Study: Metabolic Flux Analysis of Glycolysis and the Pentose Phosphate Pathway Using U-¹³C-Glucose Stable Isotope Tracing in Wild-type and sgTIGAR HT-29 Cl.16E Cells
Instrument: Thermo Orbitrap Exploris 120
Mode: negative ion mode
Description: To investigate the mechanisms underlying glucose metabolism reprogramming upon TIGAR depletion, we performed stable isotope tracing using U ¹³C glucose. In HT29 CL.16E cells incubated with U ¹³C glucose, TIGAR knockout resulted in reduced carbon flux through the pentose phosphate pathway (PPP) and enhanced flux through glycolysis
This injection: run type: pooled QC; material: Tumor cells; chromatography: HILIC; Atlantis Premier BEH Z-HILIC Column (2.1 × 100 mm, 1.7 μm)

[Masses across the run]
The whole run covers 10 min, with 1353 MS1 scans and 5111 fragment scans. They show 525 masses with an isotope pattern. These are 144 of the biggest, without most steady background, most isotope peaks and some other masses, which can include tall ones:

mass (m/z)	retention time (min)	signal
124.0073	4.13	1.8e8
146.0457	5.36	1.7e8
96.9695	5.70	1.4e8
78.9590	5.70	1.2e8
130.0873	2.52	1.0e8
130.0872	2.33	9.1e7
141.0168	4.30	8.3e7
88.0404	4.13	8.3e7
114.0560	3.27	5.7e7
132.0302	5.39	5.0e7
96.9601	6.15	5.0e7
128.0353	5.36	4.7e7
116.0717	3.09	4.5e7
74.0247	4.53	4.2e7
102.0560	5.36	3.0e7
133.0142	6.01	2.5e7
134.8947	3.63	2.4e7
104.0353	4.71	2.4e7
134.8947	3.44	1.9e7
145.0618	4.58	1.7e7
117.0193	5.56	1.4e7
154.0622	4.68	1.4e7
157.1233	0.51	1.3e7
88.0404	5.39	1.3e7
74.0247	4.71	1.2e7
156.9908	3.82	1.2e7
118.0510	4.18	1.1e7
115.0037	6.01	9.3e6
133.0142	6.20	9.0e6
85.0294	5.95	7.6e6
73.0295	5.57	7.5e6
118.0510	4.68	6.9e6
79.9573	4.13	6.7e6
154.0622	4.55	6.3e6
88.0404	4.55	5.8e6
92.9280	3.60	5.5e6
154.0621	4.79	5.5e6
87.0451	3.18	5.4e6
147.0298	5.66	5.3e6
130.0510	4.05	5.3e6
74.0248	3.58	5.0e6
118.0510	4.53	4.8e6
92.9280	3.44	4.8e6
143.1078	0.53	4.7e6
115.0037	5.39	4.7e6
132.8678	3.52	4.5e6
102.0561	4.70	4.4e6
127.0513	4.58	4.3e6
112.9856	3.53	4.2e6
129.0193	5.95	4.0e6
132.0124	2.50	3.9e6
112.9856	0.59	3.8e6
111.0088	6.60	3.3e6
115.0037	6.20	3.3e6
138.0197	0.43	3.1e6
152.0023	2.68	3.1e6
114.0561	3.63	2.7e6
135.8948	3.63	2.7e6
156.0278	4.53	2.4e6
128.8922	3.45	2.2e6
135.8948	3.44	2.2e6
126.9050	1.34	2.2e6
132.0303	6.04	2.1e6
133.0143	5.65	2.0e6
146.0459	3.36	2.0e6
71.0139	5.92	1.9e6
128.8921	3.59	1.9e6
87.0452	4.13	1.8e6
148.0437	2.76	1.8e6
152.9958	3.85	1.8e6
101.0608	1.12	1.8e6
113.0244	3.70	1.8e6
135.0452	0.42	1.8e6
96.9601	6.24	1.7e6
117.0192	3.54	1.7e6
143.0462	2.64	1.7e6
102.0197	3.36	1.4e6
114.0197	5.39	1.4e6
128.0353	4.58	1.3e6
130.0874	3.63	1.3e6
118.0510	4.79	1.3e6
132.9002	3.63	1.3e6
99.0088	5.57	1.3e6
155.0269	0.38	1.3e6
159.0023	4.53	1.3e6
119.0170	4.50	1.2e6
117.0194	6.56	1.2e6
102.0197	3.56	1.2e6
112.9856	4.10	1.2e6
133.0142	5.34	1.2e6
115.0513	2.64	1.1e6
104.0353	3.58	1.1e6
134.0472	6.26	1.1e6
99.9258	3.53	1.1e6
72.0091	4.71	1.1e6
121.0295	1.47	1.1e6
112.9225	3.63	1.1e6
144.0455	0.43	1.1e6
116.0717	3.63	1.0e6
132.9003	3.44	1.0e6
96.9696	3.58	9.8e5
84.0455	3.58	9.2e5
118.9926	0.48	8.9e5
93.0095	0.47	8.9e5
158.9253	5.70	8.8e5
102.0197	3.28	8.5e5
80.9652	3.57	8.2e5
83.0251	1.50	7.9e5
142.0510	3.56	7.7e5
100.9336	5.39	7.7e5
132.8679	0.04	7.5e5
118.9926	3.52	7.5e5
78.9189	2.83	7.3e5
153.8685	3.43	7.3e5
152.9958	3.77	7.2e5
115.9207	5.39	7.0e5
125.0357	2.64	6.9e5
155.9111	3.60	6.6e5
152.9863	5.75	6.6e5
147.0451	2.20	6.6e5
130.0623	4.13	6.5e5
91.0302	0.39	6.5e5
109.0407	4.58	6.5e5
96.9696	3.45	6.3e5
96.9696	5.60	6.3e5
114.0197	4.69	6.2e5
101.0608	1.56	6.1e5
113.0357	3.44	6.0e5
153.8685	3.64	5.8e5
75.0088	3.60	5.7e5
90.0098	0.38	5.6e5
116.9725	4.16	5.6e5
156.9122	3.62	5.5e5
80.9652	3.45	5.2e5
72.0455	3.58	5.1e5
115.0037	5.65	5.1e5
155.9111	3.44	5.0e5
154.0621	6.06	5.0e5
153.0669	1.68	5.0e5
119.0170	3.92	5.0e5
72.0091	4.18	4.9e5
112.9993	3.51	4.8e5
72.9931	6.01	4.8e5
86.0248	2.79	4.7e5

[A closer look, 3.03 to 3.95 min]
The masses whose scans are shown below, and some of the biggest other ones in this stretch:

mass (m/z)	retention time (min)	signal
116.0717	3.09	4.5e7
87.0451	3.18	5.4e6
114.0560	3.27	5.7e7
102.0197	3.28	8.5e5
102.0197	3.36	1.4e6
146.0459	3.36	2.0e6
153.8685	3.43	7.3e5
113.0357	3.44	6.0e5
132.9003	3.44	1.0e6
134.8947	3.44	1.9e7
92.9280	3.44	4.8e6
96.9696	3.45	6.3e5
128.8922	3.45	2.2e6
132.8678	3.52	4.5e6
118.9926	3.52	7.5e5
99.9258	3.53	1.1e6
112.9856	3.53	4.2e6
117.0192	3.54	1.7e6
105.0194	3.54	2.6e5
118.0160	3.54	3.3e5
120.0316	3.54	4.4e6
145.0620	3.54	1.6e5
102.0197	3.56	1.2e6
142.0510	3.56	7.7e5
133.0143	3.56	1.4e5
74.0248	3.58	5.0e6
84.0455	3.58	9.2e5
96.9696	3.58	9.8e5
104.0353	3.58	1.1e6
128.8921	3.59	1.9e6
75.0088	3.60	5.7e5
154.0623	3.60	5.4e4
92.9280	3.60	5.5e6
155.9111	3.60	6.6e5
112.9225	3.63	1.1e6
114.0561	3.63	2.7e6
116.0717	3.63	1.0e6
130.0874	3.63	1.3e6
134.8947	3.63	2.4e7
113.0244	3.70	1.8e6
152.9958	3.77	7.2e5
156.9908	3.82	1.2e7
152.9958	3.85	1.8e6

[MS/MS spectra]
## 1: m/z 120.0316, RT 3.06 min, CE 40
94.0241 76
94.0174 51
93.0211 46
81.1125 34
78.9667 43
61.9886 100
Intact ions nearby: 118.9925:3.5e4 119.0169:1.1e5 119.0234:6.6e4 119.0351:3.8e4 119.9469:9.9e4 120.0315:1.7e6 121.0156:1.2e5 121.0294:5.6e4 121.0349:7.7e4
Tentative composition C4H2N5-. Much of the strong signal is not assigned to this ion.

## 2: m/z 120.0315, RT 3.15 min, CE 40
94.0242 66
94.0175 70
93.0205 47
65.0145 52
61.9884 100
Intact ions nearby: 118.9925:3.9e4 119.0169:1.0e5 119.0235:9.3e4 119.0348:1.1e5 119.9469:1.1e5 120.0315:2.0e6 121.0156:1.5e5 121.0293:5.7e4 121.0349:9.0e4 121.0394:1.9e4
Tentative composition C4H2N5-. Much of the strong signal is not assigned to this ion.

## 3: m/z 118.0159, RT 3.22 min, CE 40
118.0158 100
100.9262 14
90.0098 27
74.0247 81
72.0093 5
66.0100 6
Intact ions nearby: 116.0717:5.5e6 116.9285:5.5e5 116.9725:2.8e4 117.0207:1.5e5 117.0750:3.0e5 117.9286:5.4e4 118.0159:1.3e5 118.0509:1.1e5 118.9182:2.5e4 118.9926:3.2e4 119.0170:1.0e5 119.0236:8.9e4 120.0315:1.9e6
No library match. Formula: undetermined. Low-mass fragments fit 74.0247 C2H4NO2-, 72.0093 C2H2NO2-. Often a marker: 74.0247 (glycinate); isomers are possible. The spectrum may be mixed.

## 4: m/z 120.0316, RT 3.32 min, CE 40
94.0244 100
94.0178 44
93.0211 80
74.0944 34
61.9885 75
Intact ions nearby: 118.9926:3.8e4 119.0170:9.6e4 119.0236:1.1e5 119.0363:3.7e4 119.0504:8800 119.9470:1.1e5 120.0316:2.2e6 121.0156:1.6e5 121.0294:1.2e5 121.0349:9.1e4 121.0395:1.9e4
Tentative composition C4H2N5-. Much of the strong signal is not assigned to this ion.

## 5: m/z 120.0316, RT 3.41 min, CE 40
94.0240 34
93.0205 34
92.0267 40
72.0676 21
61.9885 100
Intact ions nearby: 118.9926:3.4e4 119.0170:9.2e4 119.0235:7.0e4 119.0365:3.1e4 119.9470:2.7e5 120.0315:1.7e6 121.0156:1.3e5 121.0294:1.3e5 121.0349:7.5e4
Tentative composition C4H2N5-. Much of the strong signal is not assigned to this ion.

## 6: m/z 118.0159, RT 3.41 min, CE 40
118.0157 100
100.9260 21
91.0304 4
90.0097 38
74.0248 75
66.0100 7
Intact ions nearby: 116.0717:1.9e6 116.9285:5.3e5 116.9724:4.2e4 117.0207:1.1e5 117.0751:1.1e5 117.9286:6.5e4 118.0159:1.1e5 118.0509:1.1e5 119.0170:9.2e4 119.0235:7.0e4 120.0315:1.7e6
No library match. Formula: undetermined. Low-mass fragments fit 74.0248 C2H4NO2-. Often a marker: 74.0248 (glycinate); isomers are possible. The spectrum may be mixed.

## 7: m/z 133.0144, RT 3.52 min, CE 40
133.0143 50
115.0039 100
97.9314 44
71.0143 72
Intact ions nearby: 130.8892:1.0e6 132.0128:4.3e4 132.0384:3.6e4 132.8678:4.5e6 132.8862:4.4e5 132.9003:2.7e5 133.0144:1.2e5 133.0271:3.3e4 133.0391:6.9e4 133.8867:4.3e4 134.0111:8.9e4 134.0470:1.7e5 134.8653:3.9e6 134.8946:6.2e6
The ion is C4H5O5-. (p = 1.00).
Fragment ions:
  71.0143: C3H3O2- loss of CH2O3
  115.0039: C4H3O4- loss of H2O
  133.0143: C4H5O5- (precursor)

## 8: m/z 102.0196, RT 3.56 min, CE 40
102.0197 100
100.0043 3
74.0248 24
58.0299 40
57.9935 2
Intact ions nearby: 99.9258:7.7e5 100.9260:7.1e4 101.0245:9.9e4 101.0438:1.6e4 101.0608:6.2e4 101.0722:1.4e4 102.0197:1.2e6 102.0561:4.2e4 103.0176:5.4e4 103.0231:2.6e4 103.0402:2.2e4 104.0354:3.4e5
Tentatively N-formylglycine, O=CNCC(=O)O (C3H5NO3, [M-H]-). (p = 0.51).
Fragment ions:
  57.9935: CNO2- loss of C2H4O
  58.0299: C2H4NO- loss of CO2
  74.0248: C2H4NO2- loss of CO
  102.0197: C3H4NO3- (precursor)
Chance of each structure for C3H5NO3 [M-H]-:
  N-formylglycine, O=CNCC(=O)O, p=51%
  none of these, p=49%

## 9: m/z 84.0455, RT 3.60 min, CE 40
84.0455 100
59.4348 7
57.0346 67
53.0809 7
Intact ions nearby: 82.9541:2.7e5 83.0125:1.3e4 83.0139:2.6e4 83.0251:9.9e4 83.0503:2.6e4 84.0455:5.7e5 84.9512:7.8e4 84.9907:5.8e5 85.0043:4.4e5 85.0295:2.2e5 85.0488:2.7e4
The ion is C4H6NO-. May be an in-source fragment. (p = 0.97).
Fragment ions:
  57.0346: C3H5O- loss of HCN
  84.0455: C4H6NO- (precursor)

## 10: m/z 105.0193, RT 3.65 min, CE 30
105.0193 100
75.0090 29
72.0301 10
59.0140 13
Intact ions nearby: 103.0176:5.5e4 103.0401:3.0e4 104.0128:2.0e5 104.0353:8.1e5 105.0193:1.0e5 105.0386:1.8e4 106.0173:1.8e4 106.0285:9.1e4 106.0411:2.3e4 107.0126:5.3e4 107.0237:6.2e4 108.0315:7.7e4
The ion is C3H5O4-. (p = 1.00).
Fragment ions:
  59.0140: C2H3O2- loss of CH2O2
  75.0090: C2H3O3- loss of CH2O
  105.0193: C3H5O4- (precursor)

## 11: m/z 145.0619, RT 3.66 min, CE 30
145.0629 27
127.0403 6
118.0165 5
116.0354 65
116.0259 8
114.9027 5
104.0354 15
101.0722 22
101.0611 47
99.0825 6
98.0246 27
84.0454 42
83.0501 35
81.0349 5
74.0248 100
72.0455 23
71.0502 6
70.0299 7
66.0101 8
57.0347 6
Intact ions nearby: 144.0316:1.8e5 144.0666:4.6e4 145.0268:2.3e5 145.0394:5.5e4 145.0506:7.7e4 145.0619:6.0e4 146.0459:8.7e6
Ion C5H9N2O3-, likely [M-H]- of C5H10N2O3; structure open. (p = 0.99). Likely class: Carboxylic acids and derivatives.
Fragment ions:
  57.0347: C3H5O- loss of C2H4N2O2
  70.0299: C3H4NO- loss of C2H5NO2
  71.0502: C4H7O- loss of CH2N2O2
  72.0455: C3H6NO- loss of C2H3NO2
  74.0248: C2H4NO2- loss of C3H5NO
  84.0454: C4H6NO- loss of CH3NO2
  98.0246: C4H4NO2- loss of CH5NO
  101.0722: C4H9N2O- loss of CO2
  104.0354: C3H6NO3- loss of C2H3N
  116.0354: C4H6NO3- loss of CH3N
  145.0629: C5H9N2O3- (precursor)
Chance of each structure for C5H10N2O3 [M-H]-:
  beta-Ala-Gly, NCCC(=O)NCC(=O)O, p=8%
  2-acetamido-3-aminopropanoic acid, CC(=O)NC(CN)C(=O)O, p=5%
  none of these, p=87%

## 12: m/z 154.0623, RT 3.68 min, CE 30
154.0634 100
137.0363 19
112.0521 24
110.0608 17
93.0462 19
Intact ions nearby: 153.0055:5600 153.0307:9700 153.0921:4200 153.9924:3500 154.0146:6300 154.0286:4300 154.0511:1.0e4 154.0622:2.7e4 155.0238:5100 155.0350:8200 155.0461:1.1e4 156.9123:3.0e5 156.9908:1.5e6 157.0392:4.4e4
The ion is C6H8N3O2-. (p = 1.00).
Fragment ions:
  93.0462: C5H5N2- loss of CH3NO2
  112.0521: C4H6N3O- loss of C2H2O
  137.0363: C6H5N2O2- loss of NH3
  154.0634: C6H8N3O2- (precursor)

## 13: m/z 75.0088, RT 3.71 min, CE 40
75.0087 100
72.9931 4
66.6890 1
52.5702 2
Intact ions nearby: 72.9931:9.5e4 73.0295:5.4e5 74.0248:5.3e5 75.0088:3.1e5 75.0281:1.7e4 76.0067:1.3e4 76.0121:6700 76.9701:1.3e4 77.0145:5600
The ion is C2H3O3-. May be an in-source fragment.

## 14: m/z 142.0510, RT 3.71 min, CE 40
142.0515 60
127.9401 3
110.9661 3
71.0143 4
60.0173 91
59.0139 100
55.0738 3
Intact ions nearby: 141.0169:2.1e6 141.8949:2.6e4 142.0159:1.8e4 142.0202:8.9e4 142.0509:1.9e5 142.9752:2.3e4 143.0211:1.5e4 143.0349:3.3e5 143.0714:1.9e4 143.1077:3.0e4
Ion C6H8NO3-, likely [M-H]- of C6H9NO3; structure open. (p = 0.82).
Fragment ions:
  59.0139: C2H3O2- loss of C4H5NO
  142.0515: C6H8NO3- (precursor)

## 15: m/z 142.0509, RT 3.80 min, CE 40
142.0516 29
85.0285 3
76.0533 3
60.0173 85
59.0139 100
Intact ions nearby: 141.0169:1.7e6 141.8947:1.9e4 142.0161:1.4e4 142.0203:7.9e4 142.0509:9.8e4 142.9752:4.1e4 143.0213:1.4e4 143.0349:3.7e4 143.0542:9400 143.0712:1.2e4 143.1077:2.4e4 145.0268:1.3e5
Ion C6H8NO3-, likely [M-H]- of C6H9NO3; structure open. (p = 0.74) The spectrum may be mixed.
Fragment ions:
  59.0139: C2H3O2- loss of C4H5NO
  142.0516: C6H8NO3- (precursor)

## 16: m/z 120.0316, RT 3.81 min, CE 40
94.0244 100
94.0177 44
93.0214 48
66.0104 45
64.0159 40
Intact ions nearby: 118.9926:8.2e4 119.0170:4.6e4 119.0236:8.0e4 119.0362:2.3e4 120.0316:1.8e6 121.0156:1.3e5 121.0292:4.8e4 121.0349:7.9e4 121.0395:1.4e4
Tentative composition C4H2N5-. Much of the strong signal is not assigned to this ion.

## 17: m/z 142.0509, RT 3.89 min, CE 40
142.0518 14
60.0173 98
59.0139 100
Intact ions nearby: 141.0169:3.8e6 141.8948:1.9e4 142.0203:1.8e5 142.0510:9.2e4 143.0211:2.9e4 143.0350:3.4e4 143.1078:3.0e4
Ion C6H8NO3-, likely [M-H]- of C6H9NO3; structure open. (p = 0.74) The spectrum may be mixed.
Fragment ions:
  59.0139: C2H3O2- loss of C4H5NO
  142.0518: C6H8NO3- (precursor)

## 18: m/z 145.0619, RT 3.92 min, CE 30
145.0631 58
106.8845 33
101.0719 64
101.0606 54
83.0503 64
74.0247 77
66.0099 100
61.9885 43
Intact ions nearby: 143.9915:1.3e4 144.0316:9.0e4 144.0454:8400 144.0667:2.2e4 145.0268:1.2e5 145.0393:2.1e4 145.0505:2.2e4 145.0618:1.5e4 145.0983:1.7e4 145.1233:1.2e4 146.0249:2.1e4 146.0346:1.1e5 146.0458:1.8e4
The ion is C5H9N2O3-. The spectrum may be mixed.

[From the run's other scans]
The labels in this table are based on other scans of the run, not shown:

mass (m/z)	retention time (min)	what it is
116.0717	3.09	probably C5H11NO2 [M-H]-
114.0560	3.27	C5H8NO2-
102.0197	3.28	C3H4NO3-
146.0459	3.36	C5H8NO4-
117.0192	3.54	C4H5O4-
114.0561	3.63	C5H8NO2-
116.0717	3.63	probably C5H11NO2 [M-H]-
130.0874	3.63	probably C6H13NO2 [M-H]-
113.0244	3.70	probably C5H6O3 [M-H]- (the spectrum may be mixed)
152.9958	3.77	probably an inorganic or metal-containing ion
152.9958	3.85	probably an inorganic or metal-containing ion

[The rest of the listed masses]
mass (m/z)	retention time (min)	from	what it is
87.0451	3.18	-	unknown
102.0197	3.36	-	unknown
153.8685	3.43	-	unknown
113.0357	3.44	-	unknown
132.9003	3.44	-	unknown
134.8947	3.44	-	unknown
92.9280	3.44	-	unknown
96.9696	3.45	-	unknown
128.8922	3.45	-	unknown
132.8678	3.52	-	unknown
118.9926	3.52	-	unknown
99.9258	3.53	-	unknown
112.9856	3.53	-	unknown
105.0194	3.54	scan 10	C3H5O4-
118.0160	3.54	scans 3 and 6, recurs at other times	unknown (perhaps background, or a peak's tail)
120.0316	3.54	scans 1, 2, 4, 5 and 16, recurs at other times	tentatively C4H2N5- (the spectrum may be mixed) (perhaps background, or a peak's tail)
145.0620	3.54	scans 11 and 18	probably C5H10N2O3 [M-H]-
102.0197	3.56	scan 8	tentatively N-formylglycine, C3H5NO3 [M-H]-
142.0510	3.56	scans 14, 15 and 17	probably C6H9NO3 [M-H]-
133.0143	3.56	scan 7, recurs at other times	C4H5O5- (perhaps background, or a peak's tail)
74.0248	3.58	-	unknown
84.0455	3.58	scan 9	probably C4H6NO-
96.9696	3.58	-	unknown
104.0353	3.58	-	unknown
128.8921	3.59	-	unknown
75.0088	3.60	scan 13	probably C2H3O3-
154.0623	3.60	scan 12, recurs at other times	C6H8N3O2- (perhaps background, or a peak's tail)
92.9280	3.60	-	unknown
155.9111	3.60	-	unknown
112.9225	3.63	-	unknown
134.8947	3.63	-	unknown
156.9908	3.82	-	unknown